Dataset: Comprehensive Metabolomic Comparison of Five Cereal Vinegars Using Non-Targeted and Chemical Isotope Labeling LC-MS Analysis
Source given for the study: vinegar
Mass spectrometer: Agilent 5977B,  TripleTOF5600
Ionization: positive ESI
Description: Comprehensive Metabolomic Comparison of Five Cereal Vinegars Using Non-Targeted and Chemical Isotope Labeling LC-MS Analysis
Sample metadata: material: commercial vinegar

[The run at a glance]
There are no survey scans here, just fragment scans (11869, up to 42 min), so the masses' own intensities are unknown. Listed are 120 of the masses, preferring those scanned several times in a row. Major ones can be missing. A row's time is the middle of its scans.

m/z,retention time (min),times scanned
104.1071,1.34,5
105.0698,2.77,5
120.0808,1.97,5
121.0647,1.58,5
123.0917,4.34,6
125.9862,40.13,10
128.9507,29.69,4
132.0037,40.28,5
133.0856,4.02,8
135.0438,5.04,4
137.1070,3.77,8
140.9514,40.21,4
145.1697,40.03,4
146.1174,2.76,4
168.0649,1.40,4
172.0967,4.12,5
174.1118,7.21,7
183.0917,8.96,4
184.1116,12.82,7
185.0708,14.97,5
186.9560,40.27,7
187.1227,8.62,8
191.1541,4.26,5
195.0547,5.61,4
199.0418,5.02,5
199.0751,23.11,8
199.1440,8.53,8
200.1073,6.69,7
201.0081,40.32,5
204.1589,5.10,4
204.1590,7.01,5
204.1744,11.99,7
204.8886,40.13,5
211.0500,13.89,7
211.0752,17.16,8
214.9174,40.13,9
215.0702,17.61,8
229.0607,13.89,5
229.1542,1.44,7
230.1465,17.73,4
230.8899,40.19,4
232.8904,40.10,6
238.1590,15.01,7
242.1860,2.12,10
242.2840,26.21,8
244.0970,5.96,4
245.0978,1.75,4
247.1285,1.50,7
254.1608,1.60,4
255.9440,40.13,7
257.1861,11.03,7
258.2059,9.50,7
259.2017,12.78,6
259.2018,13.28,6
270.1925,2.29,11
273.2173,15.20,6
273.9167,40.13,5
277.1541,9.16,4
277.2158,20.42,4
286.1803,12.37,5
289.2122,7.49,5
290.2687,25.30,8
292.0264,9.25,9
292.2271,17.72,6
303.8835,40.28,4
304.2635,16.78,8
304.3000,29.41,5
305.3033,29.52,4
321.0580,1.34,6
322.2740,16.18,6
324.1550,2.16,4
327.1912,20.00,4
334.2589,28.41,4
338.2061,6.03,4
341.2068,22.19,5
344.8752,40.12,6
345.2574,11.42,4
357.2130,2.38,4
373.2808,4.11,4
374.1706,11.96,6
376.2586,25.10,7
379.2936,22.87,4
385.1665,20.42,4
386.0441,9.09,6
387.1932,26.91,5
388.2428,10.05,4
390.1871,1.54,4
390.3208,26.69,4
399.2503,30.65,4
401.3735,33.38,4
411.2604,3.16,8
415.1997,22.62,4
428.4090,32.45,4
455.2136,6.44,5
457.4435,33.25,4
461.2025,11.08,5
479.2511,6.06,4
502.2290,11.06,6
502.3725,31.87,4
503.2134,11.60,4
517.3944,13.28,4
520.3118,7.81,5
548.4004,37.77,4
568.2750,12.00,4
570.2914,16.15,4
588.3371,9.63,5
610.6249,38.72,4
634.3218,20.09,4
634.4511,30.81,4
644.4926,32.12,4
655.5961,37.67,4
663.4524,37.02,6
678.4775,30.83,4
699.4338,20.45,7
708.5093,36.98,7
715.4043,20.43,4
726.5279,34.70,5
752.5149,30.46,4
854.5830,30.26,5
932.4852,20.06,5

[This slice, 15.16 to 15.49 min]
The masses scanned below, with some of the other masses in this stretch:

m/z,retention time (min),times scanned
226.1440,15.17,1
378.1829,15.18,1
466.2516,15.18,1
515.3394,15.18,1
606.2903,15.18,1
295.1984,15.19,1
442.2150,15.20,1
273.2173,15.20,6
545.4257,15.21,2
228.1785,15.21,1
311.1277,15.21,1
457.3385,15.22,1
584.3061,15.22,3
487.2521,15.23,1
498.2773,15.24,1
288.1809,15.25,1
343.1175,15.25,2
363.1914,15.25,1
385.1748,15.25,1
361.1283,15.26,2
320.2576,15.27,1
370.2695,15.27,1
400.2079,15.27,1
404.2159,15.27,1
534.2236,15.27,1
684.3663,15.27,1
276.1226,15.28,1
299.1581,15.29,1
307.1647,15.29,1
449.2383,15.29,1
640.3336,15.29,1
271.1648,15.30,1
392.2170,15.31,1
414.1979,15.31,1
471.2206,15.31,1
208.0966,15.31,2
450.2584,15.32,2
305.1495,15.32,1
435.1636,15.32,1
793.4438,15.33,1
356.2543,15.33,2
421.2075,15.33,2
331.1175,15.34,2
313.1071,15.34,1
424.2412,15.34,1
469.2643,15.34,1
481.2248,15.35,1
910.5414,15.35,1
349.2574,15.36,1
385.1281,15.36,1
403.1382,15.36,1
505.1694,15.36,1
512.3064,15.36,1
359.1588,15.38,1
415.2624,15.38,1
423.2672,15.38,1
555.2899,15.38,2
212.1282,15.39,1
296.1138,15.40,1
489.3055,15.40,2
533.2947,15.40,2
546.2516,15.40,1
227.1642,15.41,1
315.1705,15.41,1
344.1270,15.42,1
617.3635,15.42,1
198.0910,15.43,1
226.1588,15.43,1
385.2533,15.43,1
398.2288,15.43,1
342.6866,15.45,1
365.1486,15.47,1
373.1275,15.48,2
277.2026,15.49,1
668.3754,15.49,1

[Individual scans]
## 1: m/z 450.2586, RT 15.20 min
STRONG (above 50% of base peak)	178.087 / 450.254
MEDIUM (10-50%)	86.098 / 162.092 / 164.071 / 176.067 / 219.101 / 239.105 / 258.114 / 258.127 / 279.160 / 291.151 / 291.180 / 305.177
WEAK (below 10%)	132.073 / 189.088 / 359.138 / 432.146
Small ions: 86.098 C5H12N+. Possible markers: 86.098 (leucine or isoleucine immonium). Ranked ion formulas (unconfirmed): C23H36N3O6+ 0.11. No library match.

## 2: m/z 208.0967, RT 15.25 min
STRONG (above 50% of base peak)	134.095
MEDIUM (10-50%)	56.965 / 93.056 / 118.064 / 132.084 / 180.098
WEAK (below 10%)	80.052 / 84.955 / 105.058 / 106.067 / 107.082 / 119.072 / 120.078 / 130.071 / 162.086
The ion is C11H14NO3+.

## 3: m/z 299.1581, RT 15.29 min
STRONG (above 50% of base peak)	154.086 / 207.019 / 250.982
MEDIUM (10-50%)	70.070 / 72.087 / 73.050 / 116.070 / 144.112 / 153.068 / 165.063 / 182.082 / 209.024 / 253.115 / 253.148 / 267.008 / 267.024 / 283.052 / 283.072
Small ions: 144.112 C6H14N3O+, 116.070 C5H10NO2+. Formula: undetermined. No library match.

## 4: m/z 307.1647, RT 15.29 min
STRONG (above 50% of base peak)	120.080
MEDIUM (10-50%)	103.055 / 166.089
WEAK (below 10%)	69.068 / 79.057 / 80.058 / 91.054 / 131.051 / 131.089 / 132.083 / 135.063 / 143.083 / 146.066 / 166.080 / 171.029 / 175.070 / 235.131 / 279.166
C16H23N2O4+; most likely C16H22N2O4 as [M+H]+. No structure assigned.
Assigned peaks:
91.054: C7H7+
103.055: C8H7+
120.080: C8H10N+ (C8H13NO4 lost)
175.070: C6H11N2O4+ (C10H12 lost)
235.131: C14H19O3+ (C2H4N2O lost)

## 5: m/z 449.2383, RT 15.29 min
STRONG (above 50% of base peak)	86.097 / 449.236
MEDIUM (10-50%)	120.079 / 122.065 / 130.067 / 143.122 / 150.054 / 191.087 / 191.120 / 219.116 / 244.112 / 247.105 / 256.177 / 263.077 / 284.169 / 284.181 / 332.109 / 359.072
Small ions: 86.097 C5H12N+. Possible markers: 86.097 (leucine or isoleucine immonium). Formula: undetermined. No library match.

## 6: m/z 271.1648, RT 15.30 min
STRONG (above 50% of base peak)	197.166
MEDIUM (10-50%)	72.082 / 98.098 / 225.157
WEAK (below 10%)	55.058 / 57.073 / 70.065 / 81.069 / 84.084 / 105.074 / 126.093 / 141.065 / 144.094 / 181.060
C13H23N2O4+; most likely C13H22N2O4 as [M+H]+. No structure assigned.
Assigned peaks:
72.082: C4H10N+ (C9H13NO4 lost)
98.098: C6H12N+ (C7H11NO4 lost)
141.065: C6H9N2O2+ (C7H14O2 lost)
197.166: C11H21N2O+ (C2H2O3 lost)

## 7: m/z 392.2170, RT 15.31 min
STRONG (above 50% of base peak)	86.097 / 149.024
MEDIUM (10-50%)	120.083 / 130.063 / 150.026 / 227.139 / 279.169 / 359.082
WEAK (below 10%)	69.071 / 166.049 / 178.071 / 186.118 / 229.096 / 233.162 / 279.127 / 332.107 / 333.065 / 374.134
C20H30N3O5+; most likely C20H29N3O5 as [M+H]+. No structure assigned.
Chance of each structure for C20H29N3O5 [M+H]+:
0.16 CC(=O)NC(C)C(=O)NC(CC(C)C)C(=O)NC(Cc1ccccc1)C(=O)O (in silico)
0.84 none of these
Assigned peaks:
69.071: C5H9+
86.097: C5H12N+
149.024: C8H5O3+
166.049: C8H8NO3+
178.071: C6H12NO5+
227.139: C11H19N2O3+ (C9H11NO2 lost)
229.096: C13H13N2O2+ (C7H17NO3 lost)
279.169: C15H23N2O3+ (C5H7NO2 lost)

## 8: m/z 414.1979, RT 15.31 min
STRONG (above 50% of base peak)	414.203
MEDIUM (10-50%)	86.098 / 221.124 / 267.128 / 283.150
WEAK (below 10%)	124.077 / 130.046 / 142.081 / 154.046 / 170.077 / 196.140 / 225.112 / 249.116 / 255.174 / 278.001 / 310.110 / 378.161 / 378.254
The ion is C20H29N3NaO5+. This ion alone may not settle the call.

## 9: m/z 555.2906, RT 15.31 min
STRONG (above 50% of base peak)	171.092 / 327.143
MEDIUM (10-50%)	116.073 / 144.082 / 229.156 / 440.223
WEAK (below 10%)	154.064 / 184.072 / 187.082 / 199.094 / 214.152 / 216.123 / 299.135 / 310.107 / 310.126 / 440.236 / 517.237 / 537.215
C28H39N6O6+; most likely C28H38N6O6 as [M+H]+. No structure assigned.
Assigned peaks:
144.082: C10H10N+
171.092: C11H11N2+
187.082: C6H11N4O3+
229.156: C11H21N2O3+
299.135: C12H19N4O5+
310.107: C18H16NO4+

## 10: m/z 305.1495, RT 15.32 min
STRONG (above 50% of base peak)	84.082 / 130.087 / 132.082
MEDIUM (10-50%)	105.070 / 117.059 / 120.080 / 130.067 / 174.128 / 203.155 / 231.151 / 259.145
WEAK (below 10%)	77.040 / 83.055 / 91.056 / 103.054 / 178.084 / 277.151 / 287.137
The ion is C16H21N2O4+.
Assigned peaks:
84.082: C5H10N+
103.054: C8H7+
105.070: C8H9+
120.080: C8H10N+ (C8H11NO4 lost)
130.087: C6H12NO2+ (C10H9NO2 lost)
132.082: C9H10N+ (C7H11NO4 lost)
174.128: C12H16N+ (C4H5NO4 lost)
203.155: C13H19N2+ (C3H2O4 lost)
231.151: C14H19N2O+ (C2H2O3 lost)
259.145: C15H19N2O2+ (CH2O2 lost)
287.137: C16H19N2O3+ (H2O lost)

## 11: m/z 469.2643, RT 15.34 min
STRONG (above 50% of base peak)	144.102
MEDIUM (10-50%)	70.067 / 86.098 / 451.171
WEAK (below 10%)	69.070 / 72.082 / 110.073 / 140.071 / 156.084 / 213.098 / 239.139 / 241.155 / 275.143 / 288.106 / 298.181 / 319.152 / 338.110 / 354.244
Small ions: 86.098 C5H12N+, 69.070 C5H9+. Possible markers: 86.098 (leucine or isoleucine immonium). Formula: undetermined. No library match.

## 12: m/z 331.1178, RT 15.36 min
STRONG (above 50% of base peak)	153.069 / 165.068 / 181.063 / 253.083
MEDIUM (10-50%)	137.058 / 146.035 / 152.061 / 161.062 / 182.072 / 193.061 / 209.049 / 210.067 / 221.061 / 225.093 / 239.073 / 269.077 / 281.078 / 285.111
Tentative composition C18H19O6+. This ion alone may not settle the call.

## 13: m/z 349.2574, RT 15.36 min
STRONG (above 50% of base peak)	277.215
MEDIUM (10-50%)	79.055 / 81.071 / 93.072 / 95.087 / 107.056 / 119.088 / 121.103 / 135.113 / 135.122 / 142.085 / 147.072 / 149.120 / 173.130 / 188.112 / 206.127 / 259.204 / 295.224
Tentative composition C18H37O6+.

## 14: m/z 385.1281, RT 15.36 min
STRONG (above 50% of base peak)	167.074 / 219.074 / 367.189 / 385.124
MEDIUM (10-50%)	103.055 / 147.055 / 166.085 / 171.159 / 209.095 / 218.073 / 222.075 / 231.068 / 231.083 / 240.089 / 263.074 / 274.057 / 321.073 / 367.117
Losses from the precursor: H2O to 367.117. Small ions: 103.055 C8H7+. Formula: undetermined. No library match.

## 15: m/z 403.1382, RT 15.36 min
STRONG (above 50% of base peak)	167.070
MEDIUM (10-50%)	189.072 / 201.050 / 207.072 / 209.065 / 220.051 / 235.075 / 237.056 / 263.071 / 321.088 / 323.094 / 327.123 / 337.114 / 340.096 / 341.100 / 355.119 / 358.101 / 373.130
Tentative composition C21H23O8+.
Assigned peaks:
167.070: C9H11O3+
209.065: C7H13O7+ (C14H10O lost)
235.075: C16H11O2+ (C5H12O6 lost)
237.056: C15H9O3+ (C6H14O5 lost)
327.123: C19H19O5+ (C2H4O3 lost)
341.100: C19H17O6+ (C2H6O2 lost)
355.119: C20H19O6+ (CH4O2 lost)
373.130: C20H21O7+ (CH2O lost)

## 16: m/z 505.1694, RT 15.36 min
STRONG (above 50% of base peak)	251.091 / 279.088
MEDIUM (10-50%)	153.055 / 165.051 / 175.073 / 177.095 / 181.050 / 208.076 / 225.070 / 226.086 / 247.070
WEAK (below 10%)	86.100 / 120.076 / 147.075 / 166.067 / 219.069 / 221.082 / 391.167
Tentative composition C25H29O11+.
Assigned peaks:
153.055: C8H9O3+
181.050: C9H9O4+
221.082: C12H13O4+
251.091: C13H15O5+
279.088: C14H15O6+

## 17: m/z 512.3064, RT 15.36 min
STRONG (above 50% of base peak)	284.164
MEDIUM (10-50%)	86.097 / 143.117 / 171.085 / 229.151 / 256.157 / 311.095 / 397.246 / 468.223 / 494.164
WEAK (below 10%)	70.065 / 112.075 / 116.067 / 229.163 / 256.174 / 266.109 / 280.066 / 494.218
Tentative composition C24H42N5O7+.
Assigned peaks:
70.065: C4H8N+
86.097: C5H12N+
143.117: C7H15N2O+
266.109: C7H16N5O6+
280.066: C10H10N5O5+
397.246: C19H33N4O5+ (C5H9NO2 lost)

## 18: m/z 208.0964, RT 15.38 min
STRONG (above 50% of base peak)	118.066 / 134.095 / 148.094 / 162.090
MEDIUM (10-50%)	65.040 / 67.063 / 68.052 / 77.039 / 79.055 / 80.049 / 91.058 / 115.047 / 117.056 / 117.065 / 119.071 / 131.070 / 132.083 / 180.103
The ion is C11H14NO3+. A better scan would help confirm this.

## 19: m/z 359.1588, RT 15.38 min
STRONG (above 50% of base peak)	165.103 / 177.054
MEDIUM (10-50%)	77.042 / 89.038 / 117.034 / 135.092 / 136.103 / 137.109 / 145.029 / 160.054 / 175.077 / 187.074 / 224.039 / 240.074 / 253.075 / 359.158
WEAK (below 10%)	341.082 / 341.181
Tentative composition C19H23N2O5+.
Assigned peaks:
89.038: C7H5+
117.034: C8H5O+
135.092: C8H11N2+
145.029: C9H5O2+
165.103: C9H13N2O+ (C10H10O4 lost)
175.077: C11H11O2+ (C8H12N2O3 lost)
177.054: C10H9O3+ (C9H14N2O2 lost)
187.074: C12H11O2+ (C7H12N2O3 lost)
359.158: C19H23N2O5+ (precursor)

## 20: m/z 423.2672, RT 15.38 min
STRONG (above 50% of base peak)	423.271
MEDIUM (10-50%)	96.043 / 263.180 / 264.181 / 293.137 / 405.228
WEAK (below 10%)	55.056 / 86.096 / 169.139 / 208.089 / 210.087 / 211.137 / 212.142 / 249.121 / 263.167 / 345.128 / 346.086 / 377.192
Small ions: 86.096 C5H12N+. Possible markers: 86.096 (leucine or isoleucine immonium). Formula: undetermined. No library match.

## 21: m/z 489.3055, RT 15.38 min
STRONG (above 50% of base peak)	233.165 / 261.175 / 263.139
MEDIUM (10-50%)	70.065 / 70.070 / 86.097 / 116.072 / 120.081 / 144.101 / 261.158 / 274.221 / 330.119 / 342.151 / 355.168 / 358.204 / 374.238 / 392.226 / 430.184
Tentative composition C26H41N4O5+.
Assigned peaks:
70.065: C4H8N+
86.097: C5H12N+
116.072: C5H10NO2+
120.081: C8H10N+
144.101: C7H14NO2+
233.165: C14H21N2O+
263.139: C14H19N2O3+

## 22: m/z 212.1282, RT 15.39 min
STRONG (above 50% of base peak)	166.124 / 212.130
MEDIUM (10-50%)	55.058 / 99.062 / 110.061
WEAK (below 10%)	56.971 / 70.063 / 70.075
Losses from the precursor: CH2O2 to 166.124. Small ions: 166.124 C10H16NO+, 110.061 C6H8NO+. Formula: undetermined. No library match.

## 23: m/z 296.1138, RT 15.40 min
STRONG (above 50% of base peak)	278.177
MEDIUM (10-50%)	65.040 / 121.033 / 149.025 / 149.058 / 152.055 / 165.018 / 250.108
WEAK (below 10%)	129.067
Losses from the precursor: CH2O2 to 250.108. Small ions: 65.040 C5H5+. Formula: undetermined. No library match.

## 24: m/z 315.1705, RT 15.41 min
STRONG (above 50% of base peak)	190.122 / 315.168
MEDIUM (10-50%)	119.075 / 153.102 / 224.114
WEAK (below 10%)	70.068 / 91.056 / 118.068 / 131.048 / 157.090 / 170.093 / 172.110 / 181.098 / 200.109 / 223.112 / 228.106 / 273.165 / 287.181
Ranked ion formulas (unconfirmed): C18H23N2O3+ 0.61. If right, neutral C18H22N2O3, [M+H]+. If C18H23N2O3+: fragment formulas: 190.122 C12H16NO+, 181.098 C9H13N2O2+, 153.102 C8H13N2O+, 131.048 C9H7O+. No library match. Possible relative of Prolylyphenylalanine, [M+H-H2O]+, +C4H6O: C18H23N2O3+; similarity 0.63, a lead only.

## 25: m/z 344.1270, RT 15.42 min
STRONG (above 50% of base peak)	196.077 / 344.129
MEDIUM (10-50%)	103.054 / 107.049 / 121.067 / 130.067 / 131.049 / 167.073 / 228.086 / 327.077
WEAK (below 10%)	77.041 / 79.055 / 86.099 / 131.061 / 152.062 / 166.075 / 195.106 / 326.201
The ion is C22H18NO3+.
Assigned peaks:
79.055: C6H7+
103.054: C8H7+
107.049: C7H7O+
131.049: C9H7O+
196.077: C13H10NO+ (C9H8O2 lost)
344.129: C22H18NO3+ (precursor)

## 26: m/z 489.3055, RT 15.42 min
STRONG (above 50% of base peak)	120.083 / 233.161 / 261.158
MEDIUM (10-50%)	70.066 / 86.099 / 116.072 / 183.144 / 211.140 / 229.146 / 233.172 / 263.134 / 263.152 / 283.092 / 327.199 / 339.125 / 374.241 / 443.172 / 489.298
Tentative composition C26H41N4O5+.
Assigned peaks:
70.066: C4H8N+
116.072: C5H10NO2+
211.140: C6H19N4O4+
233.161: C9H21N4O3+
263.134: C9H19N4O5+
374.241: C21H32N3O3+ (C5H9NO2 lost)

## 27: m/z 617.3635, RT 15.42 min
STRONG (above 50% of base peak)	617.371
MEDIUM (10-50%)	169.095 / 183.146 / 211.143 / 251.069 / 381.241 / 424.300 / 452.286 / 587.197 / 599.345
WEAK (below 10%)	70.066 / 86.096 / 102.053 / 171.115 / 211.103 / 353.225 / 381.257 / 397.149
Small ions: 86.096 C5H12N+, 70.066 C4H8N+. Possible markers: 86.096 (leucine or isoleucine immonium), 70.066 (proline immonium). Formula: undetermined. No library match.

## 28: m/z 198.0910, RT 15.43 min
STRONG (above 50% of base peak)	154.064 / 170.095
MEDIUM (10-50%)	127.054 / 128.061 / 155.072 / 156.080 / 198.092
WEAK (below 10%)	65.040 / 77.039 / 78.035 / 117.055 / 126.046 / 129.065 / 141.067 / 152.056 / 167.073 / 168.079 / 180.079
C13H12NO+; most likely C13H11NO as [M+H]+. No structure assigned.
Assigned peaks:
77.039: C6H5+ (C7H7NO lost)
127.054: C10H7+ (C3H5NO lost)
154.064: C11H8N+ (C2H4O lost)
156.080: C11H10N+ (C2H2O lost)
170.095: C12H12N+ (CO lost)
198.092: C13H12NO+ (precursor)

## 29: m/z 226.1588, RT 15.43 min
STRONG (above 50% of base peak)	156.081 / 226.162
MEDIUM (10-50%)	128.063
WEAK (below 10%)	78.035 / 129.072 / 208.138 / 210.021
Small ions: 156.081 C11H10N+. Ranked ion formulas (unconfirmed): C16H20N+ 0.92. If right, neutral C16H19N, [M+H]+. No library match.

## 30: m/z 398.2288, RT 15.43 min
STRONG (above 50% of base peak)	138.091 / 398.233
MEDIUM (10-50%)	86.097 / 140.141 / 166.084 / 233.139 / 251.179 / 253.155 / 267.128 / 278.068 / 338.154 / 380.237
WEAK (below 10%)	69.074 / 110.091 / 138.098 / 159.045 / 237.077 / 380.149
Small ions: 86.097 C5H12N+. Possible markers: 86.097 (leucine or isoleucine immonium). Formula: undetermined. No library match.

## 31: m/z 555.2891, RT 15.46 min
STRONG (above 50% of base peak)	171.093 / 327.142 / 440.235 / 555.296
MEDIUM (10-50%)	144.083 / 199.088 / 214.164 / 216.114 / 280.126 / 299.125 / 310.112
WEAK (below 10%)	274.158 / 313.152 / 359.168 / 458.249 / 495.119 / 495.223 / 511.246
C28H39N6O6+; most likely C28H38N6O6 as [M+H]+. No structure assigned. A better scan would help confirm this.
Assigned peaks:
171.093: C11H11N2+
199.088: C12H11N2O+
216.114: C12H14N3O+
274.158: C20H20N+
280.126: C8H18N5O6+
327.142: C12H19N6O5+
359.168: C13H23N6O6+ (C15H16 lost)
495.223: C26H31N4O6+ (C2H8N2 lost)
555.296: C28H39N6O6+ (precursor)

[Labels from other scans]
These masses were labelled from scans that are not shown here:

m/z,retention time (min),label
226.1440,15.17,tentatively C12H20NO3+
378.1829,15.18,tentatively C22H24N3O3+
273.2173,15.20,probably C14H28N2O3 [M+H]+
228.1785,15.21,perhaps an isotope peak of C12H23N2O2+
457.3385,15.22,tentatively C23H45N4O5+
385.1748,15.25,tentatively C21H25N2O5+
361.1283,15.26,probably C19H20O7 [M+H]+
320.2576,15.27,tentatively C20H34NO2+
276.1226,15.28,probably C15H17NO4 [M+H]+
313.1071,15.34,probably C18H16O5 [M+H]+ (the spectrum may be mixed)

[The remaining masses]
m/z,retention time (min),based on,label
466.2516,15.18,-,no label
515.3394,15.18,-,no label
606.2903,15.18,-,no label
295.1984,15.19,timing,probably [M+Na]+ of the molecule that gives 273.2173 (C14H28N2O3)
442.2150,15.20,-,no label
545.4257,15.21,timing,probably [2M+H]+ of the molecule that gives 273.2173 (C14H28N2O3)
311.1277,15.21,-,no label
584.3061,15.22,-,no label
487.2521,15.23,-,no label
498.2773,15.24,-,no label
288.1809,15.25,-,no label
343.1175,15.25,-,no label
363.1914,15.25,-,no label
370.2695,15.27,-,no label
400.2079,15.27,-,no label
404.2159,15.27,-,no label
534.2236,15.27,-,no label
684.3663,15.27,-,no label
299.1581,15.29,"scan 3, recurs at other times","no label (perhaps background, or a peak's tail)"
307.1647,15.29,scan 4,probably C16H22N2O4 [M+H]+
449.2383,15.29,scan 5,no label
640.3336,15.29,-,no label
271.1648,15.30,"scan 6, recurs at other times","probably C13H22N2O4 [M+H]+ (perhaps background, or a peak's tail)"
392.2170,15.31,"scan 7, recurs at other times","probably C20H29N3O5 [M+H]+ (perhaps background, or a peak's tail)"
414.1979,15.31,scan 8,probably C20H29N3NaO5+
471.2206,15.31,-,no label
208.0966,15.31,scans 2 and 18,probably C11H14NO3+
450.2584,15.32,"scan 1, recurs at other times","no label (perhaps background, or a peak's tail)"
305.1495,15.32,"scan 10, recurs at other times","C16H21N2O4+ (perhaps background, or a peak's tail)"
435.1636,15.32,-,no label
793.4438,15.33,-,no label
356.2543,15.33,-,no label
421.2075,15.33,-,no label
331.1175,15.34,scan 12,tentatively C18H19O6+
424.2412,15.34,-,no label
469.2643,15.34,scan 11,no label
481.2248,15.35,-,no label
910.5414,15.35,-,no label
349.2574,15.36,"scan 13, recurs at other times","tentatively C18H37O6+ (perhaps background, or a peak's tail)"
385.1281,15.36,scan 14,no label
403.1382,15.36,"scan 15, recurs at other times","tentatively C21H23O8+ (perhaps background, or a peak's tail)"
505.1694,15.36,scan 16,tentatively C25H29O11+
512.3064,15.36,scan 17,tentatively C24H42N5O7+
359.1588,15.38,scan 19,tentatively C19H23N2O5+
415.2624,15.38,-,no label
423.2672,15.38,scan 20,no label
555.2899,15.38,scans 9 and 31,probably C28H38N6O6 [M+H]+
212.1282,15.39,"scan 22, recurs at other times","no label (perhaps background, or a peak's tail)"
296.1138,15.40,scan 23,no label
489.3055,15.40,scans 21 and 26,tentatively C26H41N4O5+
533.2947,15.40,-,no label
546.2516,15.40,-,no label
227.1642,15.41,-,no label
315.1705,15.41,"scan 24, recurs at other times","no label (perhaps background, or a peak's tail)"
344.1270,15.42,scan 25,C22H18NO3+
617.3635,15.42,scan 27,no label
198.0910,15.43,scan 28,probably C13H11NO [M+H]+
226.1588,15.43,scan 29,no label
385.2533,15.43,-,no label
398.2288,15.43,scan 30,no label
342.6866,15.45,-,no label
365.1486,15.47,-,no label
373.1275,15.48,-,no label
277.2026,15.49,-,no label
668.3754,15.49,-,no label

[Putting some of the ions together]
- At 15.20 min, 3 masses probably come from one molecule, C14H28N2O3: 273.2173 [M+H]+, 295.1984 [M+Na]+ and 545.4257 [2M+H]+.